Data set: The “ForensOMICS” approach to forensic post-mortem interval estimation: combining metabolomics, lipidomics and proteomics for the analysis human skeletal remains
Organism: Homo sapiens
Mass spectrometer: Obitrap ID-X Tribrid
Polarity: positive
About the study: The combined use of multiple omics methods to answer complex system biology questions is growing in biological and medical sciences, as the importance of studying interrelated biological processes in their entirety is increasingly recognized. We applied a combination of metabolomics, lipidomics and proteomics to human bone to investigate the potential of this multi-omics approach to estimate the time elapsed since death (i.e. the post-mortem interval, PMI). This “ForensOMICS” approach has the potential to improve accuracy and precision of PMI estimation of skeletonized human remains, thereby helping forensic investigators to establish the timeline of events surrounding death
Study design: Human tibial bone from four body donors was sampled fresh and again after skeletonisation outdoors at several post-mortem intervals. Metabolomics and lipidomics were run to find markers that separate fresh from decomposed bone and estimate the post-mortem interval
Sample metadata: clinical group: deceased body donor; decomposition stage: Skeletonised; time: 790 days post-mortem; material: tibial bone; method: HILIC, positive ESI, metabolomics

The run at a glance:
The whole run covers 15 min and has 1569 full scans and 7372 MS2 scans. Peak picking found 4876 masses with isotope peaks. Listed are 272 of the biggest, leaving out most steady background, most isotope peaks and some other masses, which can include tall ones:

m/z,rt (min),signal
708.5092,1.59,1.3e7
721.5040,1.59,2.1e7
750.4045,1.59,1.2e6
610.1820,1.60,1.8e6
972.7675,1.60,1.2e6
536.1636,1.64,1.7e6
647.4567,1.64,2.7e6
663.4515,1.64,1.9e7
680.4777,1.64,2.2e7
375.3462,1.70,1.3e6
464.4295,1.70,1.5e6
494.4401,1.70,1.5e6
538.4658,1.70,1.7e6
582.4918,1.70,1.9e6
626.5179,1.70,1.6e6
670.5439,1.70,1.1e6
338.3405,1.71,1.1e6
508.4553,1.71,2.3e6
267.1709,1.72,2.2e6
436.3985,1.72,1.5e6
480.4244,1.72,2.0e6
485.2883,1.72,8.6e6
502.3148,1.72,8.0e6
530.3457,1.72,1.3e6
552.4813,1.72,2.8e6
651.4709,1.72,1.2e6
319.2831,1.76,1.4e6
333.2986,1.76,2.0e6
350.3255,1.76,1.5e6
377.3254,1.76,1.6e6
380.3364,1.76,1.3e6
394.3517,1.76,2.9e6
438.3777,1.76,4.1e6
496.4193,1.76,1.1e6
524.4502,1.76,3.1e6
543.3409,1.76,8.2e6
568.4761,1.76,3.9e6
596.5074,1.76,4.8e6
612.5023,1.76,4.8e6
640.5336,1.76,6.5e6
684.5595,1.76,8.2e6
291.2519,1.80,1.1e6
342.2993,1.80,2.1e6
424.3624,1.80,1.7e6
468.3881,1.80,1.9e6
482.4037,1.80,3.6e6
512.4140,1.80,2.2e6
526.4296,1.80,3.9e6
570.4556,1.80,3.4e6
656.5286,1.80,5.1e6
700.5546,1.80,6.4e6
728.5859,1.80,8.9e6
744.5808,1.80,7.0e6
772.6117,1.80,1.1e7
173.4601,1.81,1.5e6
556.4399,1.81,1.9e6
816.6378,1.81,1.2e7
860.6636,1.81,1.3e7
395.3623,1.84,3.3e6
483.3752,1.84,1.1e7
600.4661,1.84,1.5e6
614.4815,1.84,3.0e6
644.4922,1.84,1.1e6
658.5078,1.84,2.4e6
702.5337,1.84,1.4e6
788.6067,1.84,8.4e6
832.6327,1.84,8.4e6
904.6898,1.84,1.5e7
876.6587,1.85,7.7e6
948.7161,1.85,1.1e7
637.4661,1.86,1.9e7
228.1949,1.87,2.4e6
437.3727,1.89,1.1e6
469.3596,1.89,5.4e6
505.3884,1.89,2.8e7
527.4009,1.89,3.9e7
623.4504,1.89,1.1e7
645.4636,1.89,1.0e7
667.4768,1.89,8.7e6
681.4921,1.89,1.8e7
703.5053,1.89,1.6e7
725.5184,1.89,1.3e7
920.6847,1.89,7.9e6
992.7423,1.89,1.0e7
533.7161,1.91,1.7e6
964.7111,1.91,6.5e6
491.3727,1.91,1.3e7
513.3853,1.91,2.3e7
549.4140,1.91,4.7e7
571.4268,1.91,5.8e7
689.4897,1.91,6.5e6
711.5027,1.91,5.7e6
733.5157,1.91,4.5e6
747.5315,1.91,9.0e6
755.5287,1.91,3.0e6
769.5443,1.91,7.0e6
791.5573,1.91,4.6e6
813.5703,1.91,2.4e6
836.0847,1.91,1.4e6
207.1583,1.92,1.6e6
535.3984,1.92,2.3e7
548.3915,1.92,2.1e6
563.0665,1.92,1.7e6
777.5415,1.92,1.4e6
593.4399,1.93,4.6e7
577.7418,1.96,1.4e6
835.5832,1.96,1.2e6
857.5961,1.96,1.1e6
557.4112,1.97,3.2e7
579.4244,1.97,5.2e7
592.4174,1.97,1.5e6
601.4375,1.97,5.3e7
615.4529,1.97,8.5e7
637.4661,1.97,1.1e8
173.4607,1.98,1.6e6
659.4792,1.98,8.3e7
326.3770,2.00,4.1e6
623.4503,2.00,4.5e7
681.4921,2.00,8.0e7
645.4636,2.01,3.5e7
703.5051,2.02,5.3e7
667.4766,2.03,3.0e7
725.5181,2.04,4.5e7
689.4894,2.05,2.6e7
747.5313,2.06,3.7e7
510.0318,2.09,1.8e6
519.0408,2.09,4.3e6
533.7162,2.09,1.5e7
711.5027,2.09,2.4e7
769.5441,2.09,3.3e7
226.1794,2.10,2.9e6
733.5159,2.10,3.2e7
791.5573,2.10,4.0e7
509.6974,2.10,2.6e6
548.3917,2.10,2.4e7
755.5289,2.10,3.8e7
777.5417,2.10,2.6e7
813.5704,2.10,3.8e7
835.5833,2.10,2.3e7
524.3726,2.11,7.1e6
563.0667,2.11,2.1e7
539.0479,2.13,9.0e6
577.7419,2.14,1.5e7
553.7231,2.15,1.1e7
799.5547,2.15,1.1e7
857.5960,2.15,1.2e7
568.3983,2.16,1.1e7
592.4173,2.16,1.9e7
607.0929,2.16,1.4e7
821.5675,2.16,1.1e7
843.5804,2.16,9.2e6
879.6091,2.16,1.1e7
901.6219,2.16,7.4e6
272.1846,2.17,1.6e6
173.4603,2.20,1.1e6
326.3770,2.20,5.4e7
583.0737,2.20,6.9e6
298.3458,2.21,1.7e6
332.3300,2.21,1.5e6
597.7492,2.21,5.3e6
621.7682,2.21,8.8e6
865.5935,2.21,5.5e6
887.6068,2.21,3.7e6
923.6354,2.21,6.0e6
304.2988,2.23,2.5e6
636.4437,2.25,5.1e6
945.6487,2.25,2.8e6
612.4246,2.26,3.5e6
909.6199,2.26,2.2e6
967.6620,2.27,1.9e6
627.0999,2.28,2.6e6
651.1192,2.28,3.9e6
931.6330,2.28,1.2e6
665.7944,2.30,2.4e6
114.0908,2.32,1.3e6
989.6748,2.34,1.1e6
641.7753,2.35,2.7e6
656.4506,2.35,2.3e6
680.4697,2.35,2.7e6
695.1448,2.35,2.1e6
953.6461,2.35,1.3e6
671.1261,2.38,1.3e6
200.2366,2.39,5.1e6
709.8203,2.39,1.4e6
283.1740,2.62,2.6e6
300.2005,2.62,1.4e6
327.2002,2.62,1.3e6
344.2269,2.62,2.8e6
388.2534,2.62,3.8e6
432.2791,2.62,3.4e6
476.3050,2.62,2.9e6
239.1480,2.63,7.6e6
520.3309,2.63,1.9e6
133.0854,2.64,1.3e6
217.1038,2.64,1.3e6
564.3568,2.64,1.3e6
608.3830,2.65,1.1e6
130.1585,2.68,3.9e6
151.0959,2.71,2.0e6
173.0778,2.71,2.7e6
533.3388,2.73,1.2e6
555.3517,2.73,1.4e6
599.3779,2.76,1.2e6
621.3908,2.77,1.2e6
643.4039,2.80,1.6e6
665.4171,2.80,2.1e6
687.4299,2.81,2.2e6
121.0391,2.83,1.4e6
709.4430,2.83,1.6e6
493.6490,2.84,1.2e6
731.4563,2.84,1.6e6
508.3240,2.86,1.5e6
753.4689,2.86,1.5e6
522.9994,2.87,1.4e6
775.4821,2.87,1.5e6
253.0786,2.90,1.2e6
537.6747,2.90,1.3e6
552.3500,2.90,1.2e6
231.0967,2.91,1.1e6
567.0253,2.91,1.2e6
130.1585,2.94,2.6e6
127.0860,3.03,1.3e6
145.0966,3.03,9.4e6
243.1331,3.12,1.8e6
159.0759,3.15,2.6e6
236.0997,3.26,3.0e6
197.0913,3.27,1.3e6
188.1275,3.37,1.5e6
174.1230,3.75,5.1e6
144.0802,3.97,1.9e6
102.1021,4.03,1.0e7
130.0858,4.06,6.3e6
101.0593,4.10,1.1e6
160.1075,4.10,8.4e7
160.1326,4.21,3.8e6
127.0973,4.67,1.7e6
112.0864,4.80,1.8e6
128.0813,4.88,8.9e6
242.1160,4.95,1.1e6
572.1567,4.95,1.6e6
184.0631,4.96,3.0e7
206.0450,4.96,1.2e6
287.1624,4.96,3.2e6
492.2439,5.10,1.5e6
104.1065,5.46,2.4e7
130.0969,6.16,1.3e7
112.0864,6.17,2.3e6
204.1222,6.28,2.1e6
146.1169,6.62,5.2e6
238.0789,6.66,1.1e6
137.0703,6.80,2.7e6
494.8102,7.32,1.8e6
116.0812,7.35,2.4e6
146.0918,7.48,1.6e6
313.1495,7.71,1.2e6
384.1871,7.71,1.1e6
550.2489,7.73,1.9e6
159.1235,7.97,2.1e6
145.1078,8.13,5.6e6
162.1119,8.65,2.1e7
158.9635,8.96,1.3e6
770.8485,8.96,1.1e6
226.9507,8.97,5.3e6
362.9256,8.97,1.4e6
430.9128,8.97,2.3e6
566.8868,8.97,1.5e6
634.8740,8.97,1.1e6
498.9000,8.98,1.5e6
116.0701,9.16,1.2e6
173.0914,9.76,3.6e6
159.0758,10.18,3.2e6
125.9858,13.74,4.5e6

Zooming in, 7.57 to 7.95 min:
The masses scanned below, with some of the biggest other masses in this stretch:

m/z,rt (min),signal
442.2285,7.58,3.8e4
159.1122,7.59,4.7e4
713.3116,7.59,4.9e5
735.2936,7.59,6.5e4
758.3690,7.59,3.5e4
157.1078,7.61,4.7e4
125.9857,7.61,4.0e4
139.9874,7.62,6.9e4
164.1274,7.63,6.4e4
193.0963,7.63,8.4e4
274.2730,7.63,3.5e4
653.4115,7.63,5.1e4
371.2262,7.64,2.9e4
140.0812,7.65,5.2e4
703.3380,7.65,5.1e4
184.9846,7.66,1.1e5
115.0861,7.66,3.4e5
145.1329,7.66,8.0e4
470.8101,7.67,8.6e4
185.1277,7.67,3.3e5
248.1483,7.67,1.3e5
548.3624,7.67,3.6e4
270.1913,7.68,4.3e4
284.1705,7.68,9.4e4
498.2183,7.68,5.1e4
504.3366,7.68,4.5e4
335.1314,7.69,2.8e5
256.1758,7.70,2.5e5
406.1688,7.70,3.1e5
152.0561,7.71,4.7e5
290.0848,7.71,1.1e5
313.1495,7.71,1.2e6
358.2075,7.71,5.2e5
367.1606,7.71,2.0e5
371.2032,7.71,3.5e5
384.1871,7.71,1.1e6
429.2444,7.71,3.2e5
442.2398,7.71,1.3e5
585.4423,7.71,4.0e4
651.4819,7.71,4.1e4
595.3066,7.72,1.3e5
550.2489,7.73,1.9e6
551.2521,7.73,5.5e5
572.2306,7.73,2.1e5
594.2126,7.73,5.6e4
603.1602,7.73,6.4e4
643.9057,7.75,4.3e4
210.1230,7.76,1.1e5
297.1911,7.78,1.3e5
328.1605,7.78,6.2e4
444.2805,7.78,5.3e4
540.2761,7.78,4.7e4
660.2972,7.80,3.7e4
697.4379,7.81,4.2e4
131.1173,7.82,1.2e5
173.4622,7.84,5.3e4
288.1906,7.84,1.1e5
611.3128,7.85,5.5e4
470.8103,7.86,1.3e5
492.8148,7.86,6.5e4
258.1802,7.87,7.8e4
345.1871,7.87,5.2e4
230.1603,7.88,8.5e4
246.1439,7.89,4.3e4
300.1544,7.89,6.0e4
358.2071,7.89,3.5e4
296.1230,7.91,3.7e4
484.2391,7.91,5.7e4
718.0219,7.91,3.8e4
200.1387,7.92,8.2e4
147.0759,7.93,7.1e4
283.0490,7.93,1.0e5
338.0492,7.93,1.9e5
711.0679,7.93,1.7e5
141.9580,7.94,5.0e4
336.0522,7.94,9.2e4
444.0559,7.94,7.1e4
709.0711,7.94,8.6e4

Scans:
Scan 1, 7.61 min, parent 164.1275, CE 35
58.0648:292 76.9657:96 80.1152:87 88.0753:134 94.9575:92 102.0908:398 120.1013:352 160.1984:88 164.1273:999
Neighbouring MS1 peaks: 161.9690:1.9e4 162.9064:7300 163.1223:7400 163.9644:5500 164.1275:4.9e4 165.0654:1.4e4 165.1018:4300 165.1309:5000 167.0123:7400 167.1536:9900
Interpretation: Likely tris(2-hydroxyethyl)-methylazanium, C[N+](CCO)(CCO)CCO (C7H18NO3, [M]+). (p = 0.73). Likely class: Organonitrogen compounds.
Assigned peaks: m/z 164.1273 precursor; m/z 120.1013 C5H14NO2+; m/z 102.0908 C5H12NO+; m/z 88.0753 C4H10NO+; m/z 58.0648 C3H8N+
Possible structures for C7H18NO3 [M]+ (probability): 0.73 tris(2-hydroxyethyl)-methylazanium, C[N+](CCO)(CCO)CCO; 0.27 not listed

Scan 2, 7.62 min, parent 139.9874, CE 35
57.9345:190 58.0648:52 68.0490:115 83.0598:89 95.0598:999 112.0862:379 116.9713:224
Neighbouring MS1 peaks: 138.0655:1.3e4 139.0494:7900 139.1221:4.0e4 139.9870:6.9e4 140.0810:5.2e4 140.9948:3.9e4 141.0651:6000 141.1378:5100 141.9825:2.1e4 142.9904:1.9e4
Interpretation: Likely inorganic or metal-containing ion. A better scan would help confirm this. (p = 0.78)

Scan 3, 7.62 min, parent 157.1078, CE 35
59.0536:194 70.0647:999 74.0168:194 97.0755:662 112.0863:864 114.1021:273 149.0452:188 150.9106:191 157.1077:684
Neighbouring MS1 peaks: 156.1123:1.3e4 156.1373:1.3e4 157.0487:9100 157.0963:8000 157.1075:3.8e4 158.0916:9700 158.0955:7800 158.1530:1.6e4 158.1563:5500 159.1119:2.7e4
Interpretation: The ion is C6H13N4O+. (p = 1.00).
Assigned peaks: m/z 157.1077 precursor; m/z 114.1021 C5H12N3+; m/z 112.0863 C5H10N3+; m/z 97.0755 C5H9N2+; m/z 70.0647 C4H8N+

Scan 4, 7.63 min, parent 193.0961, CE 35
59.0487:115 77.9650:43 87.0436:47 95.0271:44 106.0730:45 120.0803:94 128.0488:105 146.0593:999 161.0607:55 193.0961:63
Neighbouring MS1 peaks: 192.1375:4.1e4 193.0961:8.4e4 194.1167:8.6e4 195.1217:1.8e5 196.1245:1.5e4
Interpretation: C10H13N2O2+; most likely C10H12N2O2 as [M+H]+. No structure assigned. (p = 0.86).
Assigned peaks: m/z 193.0961 precursor; m/z 146.0593 C9H8NO+; m/z 128.0488 C9H6N+; m/z 120.0803 C8H10N+; m/z 87.0436 C4H7O2+; m/z 59.0487 C3H7O+

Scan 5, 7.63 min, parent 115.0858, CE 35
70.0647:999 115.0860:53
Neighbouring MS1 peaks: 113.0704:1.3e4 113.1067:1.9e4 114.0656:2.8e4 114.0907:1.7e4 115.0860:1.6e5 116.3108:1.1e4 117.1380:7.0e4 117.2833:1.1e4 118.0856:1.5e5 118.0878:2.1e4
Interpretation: C5H11N2O+; most likely C5H10N2O as [M+H]+. No structure assigned. A better scan would help confirm this. (p = 0.72).
Assigned peaks: m/z 115.0860 precursor; m/z 70.0647 C4H8N+
Possible structures for C5H10N2O [M+H]+ (probability): 0.10 prolinamide, NC(=O)C1CCCN1; 0.03 3-aminopiperidin-2-one, NC1CCCNC1=O; 0.87 not listed

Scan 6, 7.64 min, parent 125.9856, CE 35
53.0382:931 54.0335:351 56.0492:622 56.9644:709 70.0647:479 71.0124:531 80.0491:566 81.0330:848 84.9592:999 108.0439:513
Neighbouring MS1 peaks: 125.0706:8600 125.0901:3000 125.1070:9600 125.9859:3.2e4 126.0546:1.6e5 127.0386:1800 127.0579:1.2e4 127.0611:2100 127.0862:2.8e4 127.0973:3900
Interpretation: No formula scored well. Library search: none. The spectrum may be mixed.

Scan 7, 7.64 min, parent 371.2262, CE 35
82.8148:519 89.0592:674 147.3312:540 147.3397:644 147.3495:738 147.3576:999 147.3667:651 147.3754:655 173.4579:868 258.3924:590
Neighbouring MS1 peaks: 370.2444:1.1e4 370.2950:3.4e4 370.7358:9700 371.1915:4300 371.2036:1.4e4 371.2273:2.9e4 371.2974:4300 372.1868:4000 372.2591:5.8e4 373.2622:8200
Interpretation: Ion formula probably C16H35O9+. May be an in-source fragment. Much of the strong signal is not assigned to this ion. The spectrum may be mixed.

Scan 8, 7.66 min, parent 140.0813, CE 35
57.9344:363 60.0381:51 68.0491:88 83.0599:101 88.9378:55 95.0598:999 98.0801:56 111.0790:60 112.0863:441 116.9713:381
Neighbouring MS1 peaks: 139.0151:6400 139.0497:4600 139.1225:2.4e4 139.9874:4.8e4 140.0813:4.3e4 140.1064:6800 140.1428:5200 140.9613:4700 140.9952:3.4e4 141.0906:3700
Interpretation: C6H10N3O+; most likely C6H9N3O as [M+H]+. No structure assigned. (p = 0.76) The spectrum may be mixed.
Assigned peaks: m/z 112.0863 C5H10N3+; m/z 95.0598 C5H7N2+; m/z 83.0599 C4H7N2+; m/z 68.0491 C4H6N+
Possible structures for C6H9N3O [M+H]+ (probability): 0.35 N-[2-(1H-imidazol-5-yl)ethyl]formamide, O=CNCCc1cnc[nH]1; 0.65 not listed

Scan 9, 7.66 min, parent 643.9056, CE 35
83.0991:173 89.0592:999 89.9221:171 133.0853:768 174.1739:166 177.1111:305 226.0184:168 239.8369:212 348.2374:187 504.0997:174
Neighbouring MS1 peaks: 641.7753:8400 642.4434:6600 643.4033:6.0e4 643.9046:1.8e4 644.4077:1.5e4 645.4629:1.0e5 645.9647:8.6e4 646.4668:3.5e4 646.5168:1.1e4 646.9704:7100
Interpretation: No formula scored well. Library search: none. The spectrum may be mixed.

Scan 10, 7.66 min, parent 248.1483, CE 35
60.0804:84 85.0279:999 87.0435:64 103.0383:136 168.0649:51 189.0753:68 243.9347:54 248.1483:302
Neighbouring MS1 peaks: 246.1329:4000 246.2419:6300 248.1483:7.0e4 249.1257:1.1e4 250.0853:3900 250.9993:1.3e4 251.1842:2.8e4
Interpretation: [M+H]+ of CAR 4:0;O, C11H21NO5 (rule-based lipid annotation). Only the carbons, unsaturation and extra oxygens of the chain are known.
Assigned peaks: m/z 248.1483 precursor; m/z 189.0753 C8H13O5+; m/z 168.0649 C8H10NO3+; m/z 103.0383 C4H7O3+; m/z 87.0435 C4H7O2+; m/z 85.0279 C4H5O2+; m/z 60.0804 C3H10N+

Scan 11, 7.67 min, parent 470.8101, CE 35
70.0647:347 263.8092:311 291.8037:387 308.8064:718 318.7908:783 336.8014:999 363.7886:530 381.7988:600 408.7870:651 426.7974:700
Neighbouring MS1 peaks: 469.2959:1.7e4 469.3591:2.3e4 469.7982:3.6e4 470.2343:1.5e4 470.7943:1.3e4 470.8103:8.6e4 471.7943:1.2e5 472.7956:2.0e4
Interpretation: Likely inorganic or metal-containing ion. (p = 0.65)

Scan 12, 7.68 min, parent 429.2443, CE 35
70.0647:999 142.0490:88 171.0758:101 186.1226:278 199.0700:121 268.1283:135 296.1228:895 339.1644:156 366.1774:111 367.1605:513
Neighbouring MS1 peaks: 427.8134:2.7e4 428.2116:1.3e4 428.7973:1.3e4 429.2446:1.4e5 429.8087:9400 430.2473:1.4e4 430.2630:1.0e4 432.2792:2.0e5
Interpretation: No formula scored well. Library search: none.

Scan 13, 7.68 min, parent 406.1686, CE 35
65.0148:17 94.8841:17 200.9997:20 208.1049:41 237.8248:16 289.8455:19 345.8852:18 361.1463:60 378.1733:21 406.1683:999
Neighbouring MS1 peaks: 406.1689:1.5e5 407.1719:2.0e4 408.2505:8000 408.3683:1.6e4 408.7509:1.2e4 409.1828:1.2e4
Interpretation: C16H25N5NaO6+; most likely C16H25N5O6 as [M+Na]+. No structure assigned. This ion alone may not settle the call. (p = 0.76).
Assigned peaks: m/z 406.1683 precursor; m/z 378.1733 C15H25N5NaO5+; m/z 361.1463 C15H22N4NaO5+; m/z 208.1049 C8H15N3NaO2+; m/z 200.9997 C5H3N3O6+•

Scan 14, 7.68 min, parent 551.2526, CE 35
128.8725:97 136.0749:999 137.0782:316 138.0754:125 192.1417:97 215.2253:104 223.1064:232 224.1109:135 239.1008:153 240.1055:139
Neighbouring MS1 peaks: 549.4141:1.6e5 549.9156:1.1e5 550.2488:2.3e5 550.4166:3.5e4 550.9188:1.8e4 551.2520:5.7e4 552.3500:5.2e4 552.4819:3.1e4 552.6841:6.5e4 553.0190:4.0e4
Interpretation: Ion formula probably C25H36N5O9+. What was isolated is the M+1 isotope of that ion. (p = 0.86)

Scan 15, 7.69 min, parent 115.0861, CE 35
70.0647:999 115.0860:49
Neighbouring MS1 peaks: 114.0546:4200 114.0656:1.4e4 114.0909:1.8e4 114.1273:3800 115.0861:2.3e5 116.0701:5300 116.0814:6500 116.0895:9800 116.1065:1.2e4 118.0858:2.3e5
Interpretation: C5H11N2O+; most likely C5H10N2O as [M+H]+. No structure assigned. (p = 0.72). Likely class: Carboxylic acids and derivatives. A better scan would help confirm this.
Assigned peaks: m/z 115.0860 precursor; m/z 70.0647 C4H8N+
Possible structures for C5H10N2O [M+H]+ (probability): 0.26 prolinamide, NC(=O)C1CCCN1; 0.03 3-aminopiperidin-2-one, NC1CCCNC1=O; 0.71 not listed

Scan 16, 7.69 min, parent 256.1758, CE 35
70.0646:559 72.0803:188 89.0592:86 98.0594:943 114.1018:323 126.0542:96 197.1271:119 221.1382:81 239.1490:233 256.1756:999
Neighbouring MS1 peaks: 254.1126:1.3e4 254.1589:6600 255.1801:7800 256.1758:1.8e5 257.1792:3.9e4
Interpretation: C11H22N5O2+; most likely C11H21N5O2 as [M+H]+. No structure assigned. (p = 0.99). Likely class: Carboxylic acids and derivatives.
Assigned peaks: m/z 256.1756 precursor; m/z 239.1490 C11H19N4O2+; m/z 197.1271 C10H17N2O2+; m/z 126.0542 C6H8NO2+; m/z 114.1018 C5H12N3+; m/z 98.0594 C5H8NO+; m/z 72.0803 C4H10N+; m/z 70.0646 C4H8N+
Possible structures for C11H21N5O2 [M+H]+ (probability): 0.34 NC(N)=NCCCCNC(=O)C1CCCN1C=O; 0.66 not listed

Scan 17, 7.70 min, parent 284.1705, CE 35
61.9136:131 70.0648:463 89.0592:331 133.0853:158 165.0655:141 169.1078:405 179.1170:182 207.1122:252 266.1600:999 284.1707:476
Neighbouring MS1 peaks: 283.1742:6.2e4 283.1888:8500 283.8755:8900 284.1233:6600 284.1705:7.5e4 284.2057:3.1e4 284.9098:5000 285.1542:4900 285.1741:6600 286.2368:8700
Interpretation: C12H22N5O3+; most likely C12H21N5O3 as [M+H]+. No structure assigned. (p = 0.73). Likely class: Carboxylic acids and derivatives.
Assigned peaks: m/z 284.1707 precursor; m/z 266.1600 C12H20N5O2+; m/z 207.1122 C11H15N2O2+; m/z 179.1170 C10H15N2O+; m/z 169.1078 C7H13N4O+; m/z 165.0655 C8H9N2O2+; m/z 70.0648 C4H8N+
Possible structures for C12H21N5O3 [M+H]+ (probability): 0.18 NC(N)=NCCCC(C=O)NC(=O)C1CCCN1C=O; 0.82 not listed

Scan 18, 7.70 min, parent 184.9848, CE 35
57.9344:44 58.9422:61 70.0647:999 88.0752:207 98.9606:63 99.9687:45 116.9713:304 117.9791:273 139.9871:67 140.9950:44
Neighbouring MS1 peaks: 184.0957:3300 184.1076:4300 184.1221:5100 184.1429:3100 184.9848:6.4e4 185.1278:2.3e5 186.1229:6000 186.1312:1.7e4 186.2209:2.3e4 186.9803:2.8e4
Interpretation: Likely inorganic or metal-containing ion. (p = 0.80) The spectrum may be mixed.

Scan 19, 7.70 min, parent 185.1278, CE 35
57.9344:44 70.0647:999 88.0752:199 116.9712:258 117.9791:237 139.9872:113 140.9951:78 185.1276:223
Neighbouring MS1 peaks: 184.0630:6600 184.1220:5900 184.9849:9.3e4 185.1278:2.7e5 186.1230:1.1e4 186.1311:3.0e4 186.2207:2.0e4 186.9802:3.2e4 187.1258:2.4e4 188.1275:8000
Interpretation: C9H17N2O2+; most likely C9H16N2O2 as [M+H]+. No structure assigned. (p = 0.95). Likely class: Carboxylic acids and derivatives.
Assigned peaks: m/z 185.1276 precursor; m/z 88.0752 C4H10NO+; m/z 70.0647 C4H8N+
Possible structures for C9H16N2O2 [M+H]+ (probability): 0.28 morpholin-4-yl(pyrrolidin-2-yl)methanone, O=C(C1CCCN1)N1CCOCC1; 0.72 not listed

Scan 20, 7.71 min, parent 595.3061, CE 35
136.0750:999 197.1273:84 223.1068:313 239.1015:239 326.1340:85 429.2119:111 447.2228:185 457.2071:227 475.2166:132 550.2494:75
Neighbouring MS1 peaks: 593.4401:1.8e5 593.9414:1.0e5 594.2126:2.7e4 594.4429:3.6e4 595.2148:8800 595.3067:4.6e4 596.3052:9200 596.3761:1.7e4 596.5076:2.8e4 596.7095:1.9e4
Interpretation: C27H43N6O9+; most likely C27H39N5O9 as [M+NH4]+. No structure assigned. (p = 0.96). Likely class: Polypeptides.
Assigned peaks: m/z 550.2494 C25H36N5O9+; m/z 475.2166 C23H31N4O7+; m/z 239.1015 C11H15N2O4+; m/z 223.1068 C11H15N2O3+; m/z 197.1273 C10H17N2O2+; m/z 136.0750 C8H10NO+

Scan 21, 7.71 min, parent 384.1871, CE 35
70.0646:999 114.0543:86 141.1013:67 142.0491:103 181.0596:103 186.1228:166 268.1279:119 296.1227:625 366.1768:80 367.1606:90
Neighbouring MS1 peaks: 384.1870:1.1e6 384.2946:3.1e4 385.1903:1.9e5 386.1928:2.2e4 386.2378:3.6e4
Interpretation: Appears at about the same time as scan 13, and the two masses fit one molecule, C16H25N5O6, as [M+Na]+ there and [M+H]+ here. So this ion is probably C16H26N5O6+.
Assigned peaks: m/z 296.1227 C13H18N3O5+; m/z 268.1279 C12H18N3O4+; m/z 186.1228 C8H16N3O2+; m/z 181.0596 C8H9N2O3+; m/z 142.0491 C6H8NO3+; m/z 141.1013 C7H13N2O+; m/z 114.0543 C5H8NO2+; m/z 70.0646 C4H8N+
Possible structures for C16H25N5O6 [M+H]+ (probability): 0.19 CC(NC(=O)C1CCCN1C(=O)CNC(=O)C1CC(O)CN1C=O)C(N)=O (in silico); 0.81 not listed

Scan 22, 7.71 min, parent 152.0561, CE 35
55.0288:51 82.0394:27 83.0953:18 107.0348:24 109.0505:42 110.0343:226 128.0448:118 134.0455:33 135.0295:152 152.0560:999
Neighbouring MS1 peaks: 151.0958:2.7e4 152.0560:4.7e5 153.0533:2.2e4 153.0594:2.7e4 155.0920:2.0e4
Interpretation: C5H5N5O, seen as [M+H]+. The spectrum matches guanine, [nH]1cnc2[nH]c(N)nc(=O)c12 (MSI level 2). Compound class: Imidazopyrimidines.
Assigned peaks: m/z 152.0560 precursor; m/z 135.0295 C5H3N4O+; m/z 134.0455 C5H4N5+; m/z 110.0343 C4H4N3O+; m/z 109.0505 C4H5N4+

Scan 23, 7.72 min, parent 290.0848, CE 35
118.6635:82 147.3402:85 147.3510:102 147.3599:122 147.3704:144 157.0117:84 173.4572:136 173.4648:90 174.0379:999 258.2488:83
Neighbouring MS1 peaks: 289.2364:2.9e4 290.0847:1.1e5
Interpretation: C10H13N5NaO4+; most likely C10H13N5O4 as [M+Na]+. No structure assigned. (p = 0.83).
Assigned peaks: m/z 174.0379 C5H5N5NaO+
Possible structures for C10H13N5O4 [M+Na]+ (probability): 0.43 2'-Deoxyguanosine, N=c1nc(O)c2ncn(C3CC(O)C(CO)O3)c2[nH]1; 0.05 Nc1nc(=O)c2ncn(C3OC(CO)CC3O)c2[nH]1; 0.52 not listed

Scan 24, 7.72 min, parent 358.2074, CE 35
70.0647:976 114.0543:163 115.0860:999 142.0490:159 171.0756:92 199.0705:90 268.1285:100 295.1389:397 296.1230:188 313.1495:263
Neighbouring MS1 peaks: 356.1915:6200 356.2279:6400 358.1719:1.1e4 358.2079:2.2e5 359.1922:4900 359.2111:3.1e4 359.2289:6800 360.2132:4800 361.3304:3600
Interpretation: Ion formula probably C15H28N5O5+. A better scan would help confirm this. (p = 0.70).
Assigned peaks: m/z 313.1495 C13H21N4O5+; m/z 295.1389 C13H19N4O4+; m/z 268.1285 C12H18N3O4+; m/z 199.0705 C8H11N2O4+; m/z 171.0756 C7H11N2O3+; m/z 142.0490 C6H8NO3+; m/z 115.0860 C5H11N2O+; m/z 114.0543 C5H8NO2+; m/z 70.0647 C4H8N+

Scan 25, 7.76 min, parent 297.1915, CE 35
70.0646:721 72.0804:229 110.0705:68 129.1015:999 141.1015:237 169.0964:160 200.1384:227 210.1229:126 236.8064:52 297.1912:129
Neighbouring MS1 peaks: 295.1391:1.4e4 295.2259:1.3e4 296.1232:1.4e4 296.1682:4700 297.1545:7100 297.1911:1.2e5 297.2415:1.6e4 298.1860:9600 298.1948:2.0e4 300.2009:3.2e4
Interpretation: C14H25N4O3+; most likely C14H24N4O3 as [M+H]+. No structure assigned. (p = 0.99). Likely class: Carboxylic acids and derivatives.
Assigned peaks: m/z 297.1912 precursor; m/z 210.1229 C10H16N3O2+; m/z 200.1384 C9H18N3O2+; m/z 169.0964 C8H13N2O2+; m/z 141.1015 C7H13N2O+; m/z 129.1015 C6H13N2O+; m/z 110.0705 C5H8N3+; m/z 72.0804 C4H10N+; m/z 70.0646 C4H8N+

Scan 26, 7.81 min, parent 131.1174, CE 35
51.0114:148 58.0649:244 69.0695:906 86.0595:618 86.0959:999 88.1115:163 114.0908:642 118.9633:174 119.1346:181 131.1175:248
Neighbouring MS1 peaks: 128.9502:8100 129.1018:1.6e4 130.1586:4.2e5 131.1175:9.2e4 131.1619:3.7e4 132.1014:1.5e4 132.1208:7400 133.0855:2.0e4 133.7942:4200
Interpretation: C6H15N2O+; most likely C6H14N2O as [M+H]+. No structure assigned. (p = 0.88). Likely class: Carboxylic acids and derivatives.
Assigned peaks: m/z 131.1175 precursor; m/z 114.0908 C6H12NO+; m/z 88.1115 C5H14N+; m/z 86.0959 C5H12N+; m/z 86.0595 C4H8NO+; m/z 69.0695 C5H9+; m/z 58.0649 C3H8N+
Possible structures for C6H14N2O [M+H]+ (probability): 0.34 N-(5-aminopentyl)formamide, NCCCCCNC=O; 0.66 not listed

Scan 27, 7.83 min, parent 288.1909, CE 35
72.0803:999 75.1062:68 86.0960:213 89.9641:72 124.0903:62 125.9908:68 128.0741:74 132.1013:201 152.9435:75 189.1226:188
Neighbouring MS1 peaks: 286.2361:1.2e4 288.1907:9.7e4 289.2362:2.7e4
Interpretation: C13H26N3O4+; most likely C13H25N3O4 as [M+H]+. No structure assigned. (p = 0.94).
Assigned peaks: m/z 189.1226 C8H17N2O3+; m/z 132.1013 C6H14NO2+; m/z 86.0960 C5H12N+; m/z 72.0803 C4H10N+
Possible structures for C13H25N3O4 [M+H]+ (probability): 0.36 Val-Gly-Ile, CCC(C)C(NC(=O)CNC(=O)C(N)C(C)C)C(=O)O; 0.09 Val-Gly-Leu, CC(C)CC(NC(=O)CNC(=O)C(N)C(C)C)C(=O)O; 0.55 not listed

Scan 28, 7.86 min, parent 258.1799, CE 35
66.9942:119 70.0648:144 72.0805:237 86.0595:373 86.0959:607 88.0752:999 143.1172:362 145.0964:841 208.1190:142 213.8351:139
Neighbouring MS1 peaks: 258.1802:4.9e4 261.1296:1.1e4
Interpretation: C12H24N3O3+; most likely C12H23N3O3 as [M+H]+. No structure assigned. (p = 0.92). Likely class: Carboxylic acids and derivatives.
Assigned peaks: m/z 208.1190 C11H16N2O2+•; m/z 145.0964 C6H13N2O2+; m/z 143.1172 C7H15N2O+; m/z 88.0752 C4H10NO+; m/z 86.0959 C5H12N+; m/z 86.0595 C4H8NO+; m/z 72.0805 C4H10N+; m/z 70.0648 C4H8N+
Possible structures for C12H23N3O3 [M+H]+ (probability): 0.14 CC(C)CC(N)C(=O)NCC(=O)N1CCOCC1 (in silico); 0.04 2-amino-3-methyl-N-(2-morpholin-4-yl-2-oxoethyl)pentanamide, CCC(C)C(N)C(=O)NCC(=O)N1CCOCC1; 0.82 not listed

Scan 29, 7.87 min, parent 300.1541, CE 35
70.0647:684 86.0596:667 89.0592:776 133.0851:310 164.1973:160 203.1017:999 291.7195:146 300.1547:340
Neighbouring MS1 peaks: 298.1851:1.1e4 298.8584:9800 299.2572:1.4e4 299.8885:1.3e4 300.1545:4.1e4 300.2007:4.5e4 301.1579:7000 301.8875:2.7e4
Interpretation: C13H22N3O5+; most likely C13H21N3O5 as [M+H]+. No structure assigned. (p = 0.99).
Assigned peaks: m/z 300.1547 precursor; m/z 203.1017 C8H15N2O4+; m/z 133.0851 C6H13O3+; m/z 89.0592 C4H9O2+; m/z 86.0596 C4H8NO+; m/z 70.0647 C4H8N+

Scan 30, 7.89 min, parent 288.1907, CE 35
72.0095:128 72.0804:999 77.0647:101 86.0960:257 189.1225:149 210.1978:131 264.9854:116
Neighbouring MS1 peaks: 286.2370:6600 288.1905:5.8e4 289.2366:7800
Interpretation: The ion is C13H26N3O4+. (p = 0.98).
Assigned peaks: m/z 189.1225 C8H17N2O3+; m/z 86.0960 C5H12N+; m/z 72.0804 C4H10N+

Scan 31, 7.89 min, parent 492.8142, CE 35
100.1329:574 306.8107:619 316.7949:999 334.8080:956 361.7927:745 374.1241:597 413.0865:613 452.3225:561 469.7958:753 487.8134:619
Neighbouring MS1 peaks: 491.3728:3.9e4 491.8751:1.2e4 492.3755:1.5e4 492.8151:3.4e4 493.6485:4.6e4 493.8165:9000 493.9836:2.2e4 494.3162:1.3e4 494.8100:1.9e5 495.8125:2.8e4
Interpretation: Likely inorganic or metal-containing ion. (p = 0.65)

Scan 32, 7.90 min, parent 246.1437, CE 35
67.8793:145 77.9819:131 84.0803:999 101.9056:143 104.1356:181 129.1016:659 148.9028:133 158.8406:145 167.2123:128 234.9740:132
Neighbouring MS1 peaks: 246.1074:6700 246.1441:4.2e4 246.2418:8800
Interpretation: Ion formula probably C10H20N3O4+. (p = 0.51).
Assigned peaks: m/z 129.1016 C6H13N2O+; m/z 84.0803 C5H10N+

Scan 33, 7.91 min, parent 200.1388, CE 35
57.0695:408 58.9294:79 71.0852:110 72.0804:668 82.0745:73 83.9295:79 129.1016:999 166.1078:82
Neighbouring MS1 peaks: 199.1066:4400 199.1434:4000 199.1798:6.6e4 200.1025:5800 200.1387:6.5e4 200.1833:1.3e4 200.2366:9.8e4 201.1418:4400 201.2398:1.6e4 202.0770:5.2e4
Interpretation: The ion is C9H18N3O2+. (p = 0.98). Likely class: Carboxylic acids and derivatives.
Assigned peaks: m/z 129.1016 C6H13N2O+; m/z 72.0804 C4H10N+; m/z 71.0852 C5H11+; m/z 57.0695 C4H9+

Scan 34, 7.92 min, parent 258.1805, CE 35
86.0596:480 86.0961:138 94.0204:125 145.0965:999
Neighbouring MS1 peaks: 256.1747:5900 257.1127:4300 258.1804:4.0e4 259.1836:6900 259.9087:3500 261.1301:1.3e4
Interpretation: C12H24N3O3+; most likely C12H23N3O3 as [M+H]+. No structure assigned. (p = 0.99). Likely class: Carboxylic acids and derivatives.
Assigned peaks: m/z 145.0965 C6H13N2O2+; m/z 86.0961 C5H12N+; m/z 86.0596 C4H8NO+

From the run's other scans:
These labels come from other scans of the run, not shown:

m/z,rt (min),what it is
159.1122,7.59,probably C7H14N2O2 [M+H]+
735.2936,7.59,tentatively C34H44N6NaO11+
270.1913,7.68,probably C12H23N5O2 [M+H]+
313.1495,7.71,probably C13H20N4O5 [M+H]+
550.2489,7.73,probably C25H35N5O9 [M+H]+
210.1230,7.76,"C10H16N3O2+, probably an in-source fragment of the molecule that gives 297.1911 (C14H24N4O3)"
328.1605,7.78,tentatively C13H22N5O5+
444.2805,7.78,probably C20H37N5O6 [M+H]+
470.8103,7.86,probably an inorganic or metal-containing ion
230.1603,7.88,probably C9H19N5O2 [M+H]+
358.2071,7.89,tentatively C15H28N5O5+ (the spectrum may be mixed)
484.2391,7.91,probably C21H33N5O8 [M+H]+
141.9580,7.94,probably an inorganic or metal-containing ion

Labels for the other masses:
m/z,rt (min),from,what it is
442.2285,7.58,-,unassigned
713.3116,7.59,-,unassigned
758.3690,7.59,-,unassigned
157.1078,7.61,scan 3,C6H13N4O+
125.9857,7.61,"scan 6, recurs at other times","unassigned (perhaps background, or a peak's tail)"
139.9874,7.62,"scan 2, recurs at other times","probably an inorganic or metal-containing ion (perhaps background, or a peak's tail)"
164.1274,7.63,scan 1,"likely tris(2-hydroxyethyl)-methylazanium, C7H18NO3 [M]+, usually a lab contaminant"
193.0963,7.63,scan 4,probably C10H12N2O2 [M+H]+
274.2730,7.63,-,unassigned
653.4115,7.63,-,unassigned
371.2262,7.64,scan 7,tentatively C16H35O9+ (the spectrum may be mixed)
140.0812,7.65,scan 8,probably C6H9N3O [M+H]+ (the spectrum may be mixed)
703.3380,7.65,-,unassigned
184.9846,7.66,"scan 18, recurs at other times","probably an inorganic or metal-containing ion (perhaps background, or a peak's tail)"
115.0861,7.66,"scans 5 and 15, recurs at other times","probably C5H10N2O [M+H]+ (perhaps background, or a peak's tail)"
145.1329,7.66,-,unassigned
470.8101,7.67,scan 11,probably an inorganic or metal-containing ion
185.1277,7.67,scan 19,probably C9H16N2O2 [M+H]+
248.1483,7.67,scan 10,"CAR 4:0;O, C11H21NO5 [M+H]+"
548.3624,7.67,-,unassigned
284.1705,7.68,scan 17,probably C12H21N5O3 [M+H]+
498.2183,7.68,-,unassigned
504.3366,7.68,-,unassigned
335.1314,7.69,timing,probably [M+Na]+ of the molecule that gives 313.1495 (C13H20N4O5)
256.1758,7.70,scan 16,probably C11H21N5O2 [M+H]+
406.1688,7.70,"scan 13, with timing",probably [M+Na]+ of the molecule that gives 384.1871 (C16H25N5O6)
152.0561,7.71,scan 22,"putatively guanine, C5H5N5O [M+H]+"
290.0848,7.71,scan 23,probably C10H13N5O4 [M+Na]+
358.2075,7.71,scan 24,tentatively C15H28N5O5+
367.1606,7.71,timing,probably [M+H-NH3]+ of the molecule that gives 384.1871 (C16H25N5O6)
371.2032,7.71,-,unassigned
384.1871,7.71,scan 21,probably C16H25N5O6 [M+H]+
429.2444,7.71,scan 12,unassigned
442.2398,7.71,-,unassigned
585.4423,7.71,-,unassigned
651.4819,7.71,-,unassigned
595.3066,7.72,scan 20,probably C27H39N5O9 [M+NH4]+
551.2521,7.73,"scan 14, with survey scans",probably an isotope peak of 550.2489
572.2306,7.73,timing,probably [M+Na]+ of the molecule that gives 550.2489 (C25H35N5O9)
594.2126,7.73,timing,probably [M+2Na-H]+ of the molecule that gives 550.2489 (C25H35N5O9)
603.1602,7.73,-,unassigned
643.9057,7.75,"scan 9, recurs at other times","unassigned (perhaps background, or a peak's tail)"
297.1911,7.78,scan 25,probably C14H24N4O3 [M+H]+
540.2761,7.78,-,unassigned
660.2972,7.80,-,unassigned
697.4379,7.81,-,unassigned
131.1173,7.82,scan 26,probably C6H14N2O [M+H]+
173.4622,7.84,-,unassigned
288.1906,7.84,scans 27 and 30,probably C13H25N3O4 [M+H]+
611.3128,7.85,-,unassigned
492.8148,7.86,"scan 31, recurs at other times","probably an inorganic or metal-containing ion (perhaps background, or a peak's tail)"
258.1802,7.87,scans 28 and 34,probably C12H23N3O3 [M+H]+
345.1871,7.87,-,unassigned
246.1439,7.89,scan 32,tentatively C10H20N3O4+
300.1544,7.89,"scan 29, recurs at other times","probably C13H21N3O5 [M+H]+ (perhaps background, or a peak's tail)"
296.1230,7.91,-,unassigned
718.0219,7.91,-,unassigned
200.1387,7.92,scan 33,C9H18N3O2+
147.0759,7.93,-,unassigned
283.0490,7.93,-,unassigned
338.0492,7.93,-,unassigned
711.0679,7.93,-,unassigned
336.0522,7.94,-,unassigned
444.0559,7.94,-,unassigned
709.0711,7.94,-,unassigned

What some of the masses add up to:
- At 7.71 min, 3 masses probably come from one molecule, C16H25N5O6: 384.1871 [M+H]+, 406.1688 [M+Na]+ and 367.1606 [M+H-NH3]+.
- At 7.71 min, 2 masses probably come from one molecule, C13H20N4O5: 313.1495 [M+H]+ and 335.1314 [M+Na]+.
- At 7.73 min, 3 masses probably come from one molecule, C25H35N5O9: 550.2489 [M+H]+, 572.2306 [M+Na]+ and 594.2126 [M+2Na-H]+.
- At 7.78 min, 2 masses probably come from one molecule, C14H24N4O3: 297.1911 [M+H]+ and 210.1230 fragment.